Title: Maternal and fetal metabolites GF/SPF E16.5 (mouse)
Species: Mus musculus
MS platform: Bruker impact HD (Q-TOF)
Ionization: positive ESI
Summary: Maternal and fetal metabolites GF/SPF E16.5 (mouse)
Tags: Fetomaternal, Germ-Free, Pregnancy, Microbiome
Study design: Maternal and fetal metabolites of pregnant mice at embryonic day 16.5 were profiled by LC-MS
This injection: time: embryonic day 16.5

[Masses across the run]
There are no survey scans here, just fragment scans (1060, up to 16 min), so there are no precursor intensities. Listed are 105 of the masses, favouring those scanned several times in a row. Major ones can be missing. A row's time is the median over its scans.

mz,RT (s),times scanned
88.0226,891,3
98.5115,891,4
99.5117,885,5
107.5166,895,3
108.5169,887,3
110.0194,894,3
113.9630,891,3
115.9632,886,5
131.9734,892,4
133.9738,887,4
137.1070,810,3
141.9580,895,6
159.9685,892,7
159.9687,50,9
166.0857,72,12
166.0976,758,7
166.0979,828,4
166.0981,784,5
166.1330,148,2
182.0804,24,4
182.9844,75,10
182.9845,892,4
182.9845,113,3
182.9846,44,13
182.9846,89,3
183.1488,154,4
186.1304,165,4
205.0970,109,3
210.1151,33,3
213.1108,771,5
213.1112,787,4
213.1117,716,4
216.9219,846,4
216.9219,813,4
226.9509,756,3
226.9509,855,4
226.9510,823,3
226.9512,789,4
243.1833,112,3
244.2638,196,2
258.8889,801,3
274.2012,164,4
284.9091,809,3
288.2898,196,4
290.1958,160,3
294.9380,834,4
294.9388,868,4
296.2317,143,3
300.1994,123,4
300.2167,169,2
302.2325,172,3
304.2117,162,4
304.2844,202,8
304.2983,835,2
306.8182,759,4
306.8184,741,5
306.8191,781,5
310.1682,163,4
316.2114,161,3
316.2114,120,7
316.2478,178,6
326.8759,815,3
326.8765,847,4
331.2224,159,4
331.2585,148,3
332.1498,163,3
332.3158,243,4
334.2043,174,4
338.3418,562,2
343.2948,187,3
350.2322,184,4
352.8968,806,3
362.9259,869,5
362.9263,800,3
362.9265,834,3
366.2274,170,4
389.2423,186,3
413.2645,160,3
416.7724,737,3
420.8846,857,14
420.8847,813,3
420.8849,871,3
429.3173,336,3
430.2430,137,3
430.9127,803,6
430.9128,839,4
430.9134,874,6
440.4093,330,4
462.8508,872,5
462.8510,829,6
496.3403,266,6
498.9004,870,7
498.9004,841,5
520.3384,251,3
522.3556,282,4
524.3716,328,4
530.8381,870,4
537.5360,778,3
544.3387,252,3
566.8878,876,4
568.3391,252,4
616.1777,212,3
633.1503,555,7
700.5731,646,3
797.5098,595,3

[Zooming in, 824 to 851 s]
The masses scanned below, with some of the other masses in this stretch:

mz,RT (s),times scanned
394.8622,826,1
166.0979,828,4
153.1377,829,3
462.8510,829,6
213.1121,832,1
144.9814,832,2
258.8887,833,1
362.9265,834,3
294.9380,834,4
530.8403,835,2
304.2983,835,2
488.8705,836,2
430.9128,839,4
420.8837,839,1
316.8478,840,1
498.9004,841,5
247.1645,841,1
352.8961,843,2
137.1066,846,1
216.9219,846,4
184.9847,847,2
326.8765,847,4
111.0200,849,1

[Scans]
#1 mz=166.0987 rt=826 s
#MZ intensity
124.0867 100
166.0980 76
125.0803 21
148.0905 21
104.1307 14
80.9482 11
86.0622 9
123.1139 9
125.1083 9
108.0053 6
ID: Ion formula C8H12N3O+; adduct and structure open. A better scan would help confirm this.
Peak formulas, by exact mass: 124.0867 C6H10N3+ loss of C2H2O | 166.0980 C8H12N3O+ (precursor)

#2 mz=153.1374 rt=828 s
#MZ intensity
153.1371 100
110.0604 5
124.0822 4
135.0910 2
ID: Best ion formula, uncertain: C9H17N2+. A better scan would help confirm this.

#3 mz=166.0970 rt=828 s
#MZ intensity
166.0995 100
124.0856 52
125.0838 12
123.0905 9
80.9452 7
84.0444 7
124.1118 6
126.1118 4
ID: Neutral losses: C2H2O to 124.0856, HNCO to 123.0905. Tentative formulas, best first: C8H12N3O+, score 0.64. The first would be C8H11N3O as [M+H]+. Under C8H12N3O+: fragment formulas: 124.0856 C6H10N3+, 123.0905 C7H11N2+, 84.0444 C4H6NO+.

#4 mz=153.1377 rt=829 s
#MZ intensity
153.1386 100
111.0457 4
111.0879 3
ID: Best ion formula, uncertain: C9H17N2+. A better scan would help confirm this.

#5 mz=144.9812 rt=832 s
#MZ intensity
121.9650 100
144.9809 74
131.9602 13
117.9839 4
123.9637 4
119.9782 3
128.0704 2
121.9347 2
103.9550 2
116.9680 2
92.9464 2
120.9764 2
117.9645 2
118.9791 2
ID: Reads as inorganic or metal-containing ion.

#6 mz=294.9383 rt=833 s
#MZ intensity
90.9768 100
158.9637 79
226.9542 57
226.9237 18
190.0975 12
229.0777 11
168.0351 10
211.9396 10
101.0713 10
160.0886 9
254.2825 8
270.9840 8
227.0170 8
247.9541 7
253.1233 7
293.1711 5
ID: Reads as salt cluster ion.

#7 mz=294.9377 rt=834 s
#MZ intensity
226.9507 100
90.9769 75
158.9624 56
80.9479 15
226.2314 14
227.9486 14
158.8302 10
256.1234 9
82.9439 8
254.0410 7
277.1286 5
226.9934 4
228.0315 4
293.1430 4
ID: Reads as salt cluster ion.

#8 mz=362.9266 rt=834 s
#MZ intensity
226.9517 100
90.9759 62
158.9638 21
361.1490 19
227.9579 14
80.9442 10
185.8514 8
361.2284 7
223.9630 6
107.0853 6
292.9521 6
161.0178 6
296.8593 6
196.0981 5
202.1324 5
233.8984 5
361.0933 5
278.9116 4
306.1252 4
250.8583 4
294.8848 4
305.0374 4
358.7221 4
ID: Reads as salt cluster ion.

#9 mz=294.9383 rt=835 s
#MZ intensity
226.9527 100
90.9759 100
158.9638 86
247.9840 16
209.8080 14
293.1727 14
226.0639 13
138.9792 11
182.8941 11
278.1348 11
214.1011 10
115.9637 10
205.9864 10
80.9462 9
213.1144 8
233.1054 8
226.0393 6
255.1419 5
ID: Reads as salt cluster ion.

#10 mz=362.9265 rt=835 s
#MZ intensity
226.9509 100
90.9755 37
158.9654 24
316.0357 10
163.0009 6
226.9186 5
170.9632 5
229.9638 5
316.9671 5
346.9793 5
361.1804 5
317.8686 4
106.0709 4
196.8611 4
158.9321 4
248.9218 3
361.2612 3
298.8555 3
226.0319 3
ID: Reads as salt cluster ion.

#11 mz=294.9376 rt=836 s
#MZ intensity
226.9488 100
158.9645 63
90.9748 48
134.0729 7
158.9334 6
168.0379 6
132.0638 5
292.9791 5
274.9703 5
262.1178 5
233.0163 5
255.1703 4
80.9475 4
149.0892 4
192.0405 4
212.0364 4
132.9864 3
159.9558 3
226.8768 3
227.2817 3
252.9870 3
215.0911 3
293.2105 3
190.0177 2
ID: Reads as salt cluster ion.

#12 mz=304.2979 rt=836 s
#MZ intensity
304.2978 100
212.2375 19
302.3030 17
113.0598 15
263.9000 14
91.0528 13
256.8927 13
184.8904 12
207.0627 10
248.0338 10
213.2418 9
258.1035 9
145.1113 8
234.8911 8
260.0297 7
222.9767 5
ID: [M]+ of C21H38N; a weak lead is Benzododecinium, CCCCCCCCCCCC[N+](C)(C)Cc1ccccc1 or something close to it.

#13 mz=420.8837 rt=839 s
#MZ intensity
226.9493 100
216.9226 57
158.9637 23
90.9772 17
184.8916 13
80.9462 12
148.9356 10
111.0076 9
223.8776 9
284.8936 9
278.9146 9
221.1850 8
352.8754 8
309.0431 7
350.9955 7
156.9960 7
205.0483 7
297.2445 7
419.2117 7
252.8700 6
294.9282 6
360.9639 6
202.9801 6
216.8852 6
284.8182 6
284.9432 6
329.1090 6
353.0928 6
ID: Reads as inorganic or metal-containing ion. A better scan would help confirm this.

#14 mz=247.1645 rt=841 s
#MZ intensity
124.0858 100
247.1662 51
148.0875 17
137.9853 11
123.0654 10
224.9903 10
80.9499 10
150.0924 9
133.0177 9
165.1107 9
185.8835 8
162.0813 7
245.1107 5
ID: Best ion formula, uncertain: C12H19N6+. A better scan would help confirm this.
Peak formulas, by exact mass: 123.0654 C5H7N4+ | 124.0858 C6H10N3+ | 148.0875 C8H10N3+ loss of C4H9N3 | 247.1662 C12H19N6+ (precursor)

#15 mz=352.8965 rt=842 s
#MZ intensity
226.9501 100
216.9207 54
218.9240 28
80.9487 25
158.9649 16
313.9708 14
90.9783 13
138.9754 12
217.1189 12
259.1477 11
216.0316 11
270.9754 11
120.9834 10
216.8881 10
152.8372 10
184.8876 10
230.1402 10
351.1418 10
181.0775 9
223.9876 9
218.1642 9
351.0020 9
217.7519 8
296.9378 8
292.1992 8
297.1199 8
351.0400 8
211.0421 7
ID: Reads as inorganic or metal-containing ion. A better scan would help confirm this.

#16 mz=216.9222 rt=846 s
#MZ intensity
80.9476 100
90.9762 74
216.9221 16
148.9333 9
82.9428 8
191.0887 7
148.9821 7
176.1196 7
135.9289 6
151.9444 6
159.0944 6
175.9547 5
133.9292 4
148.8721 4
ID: Probably not a sample metabolite as such: salt cluster ion, C2H2O4ClNa4+.

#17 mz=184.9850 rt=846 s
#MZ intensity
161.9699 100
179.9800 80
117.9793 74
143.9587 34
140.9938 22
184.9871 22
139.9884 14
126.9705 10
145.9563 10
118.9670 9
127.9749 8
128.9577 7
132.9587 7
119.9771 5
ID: Reads as inorganic or metal-containing ion.

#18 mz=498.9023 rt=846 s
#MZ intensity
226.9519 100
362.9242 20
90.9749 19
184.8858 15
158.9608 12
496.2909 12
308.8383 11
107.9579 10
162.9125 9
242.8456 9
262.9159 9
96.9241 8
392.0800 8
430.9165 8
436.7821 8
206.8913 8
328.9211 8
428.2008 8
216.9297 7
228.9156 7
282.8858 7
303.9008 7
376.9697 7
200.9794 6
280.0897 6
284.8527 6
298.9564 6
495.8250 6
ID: Reads as salt cluster ion. A better scan would help confirm this.

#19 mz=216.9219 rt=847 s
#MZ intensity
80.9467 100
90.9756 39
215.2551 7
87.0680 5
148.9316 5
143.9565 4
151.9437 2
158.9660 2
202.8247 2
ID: Probably not a sample metabolite as such: salt cluster ion, C2H2O4ClNa4+.

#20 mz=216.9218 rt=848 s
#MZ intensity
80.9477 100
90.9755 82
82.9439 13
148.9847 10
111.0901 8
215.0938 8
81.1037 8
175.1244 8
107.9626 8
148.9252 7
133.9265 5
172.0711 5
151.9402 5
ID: Probably not a sample metabolite as such: salt cluster ion, C2H2O4ClNa4+. A better scan would help confirm this.

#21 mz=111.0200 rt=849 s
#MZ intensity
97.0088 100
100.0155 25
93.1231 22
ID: Best ion formula, uncertain: C2H8O3P+.

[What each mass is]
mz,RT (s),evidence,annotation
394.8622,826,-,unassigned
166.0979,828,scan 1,probably C8H12N3O+
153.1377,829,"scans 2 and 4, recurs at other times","tentatively C9H17N2+ (perhaps background, or a peak's tail)"
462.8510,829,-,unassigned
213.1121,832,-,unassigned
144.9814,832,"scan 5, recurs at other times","probably an inorganic or metal-containing ion (perhaps background, or a peak's tail)"
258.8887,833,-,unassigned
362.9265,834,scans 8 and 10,probably a salt cluster ion
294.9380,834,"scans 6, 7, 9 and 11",probably a salt cluster ion
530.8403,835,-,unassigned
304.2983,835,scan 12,"tentatively Benzododecinium or an isomer, C21H38N [M]+, usually a lab contaminant"
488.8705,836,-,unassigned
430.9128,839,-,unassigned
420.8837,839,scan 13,probably an inorganic or metal-containing ion
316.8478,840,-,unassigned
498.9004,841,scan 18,probably a salt cluster ion
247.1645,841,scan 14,tentatively C12H19N6+
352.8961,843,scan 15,probably an inorganic or metal-containing ion
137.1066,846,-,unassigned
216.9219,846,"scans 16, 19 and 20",probably a salt cluster ion
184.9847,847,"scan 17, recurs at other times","probably an inorganic or metal-containing ion (perhaps background, or a peak's tail)"
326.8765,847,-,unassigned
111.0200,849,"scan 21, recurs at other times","tentatively C2H8O3P+ (perhaps background, or a peak's tail)"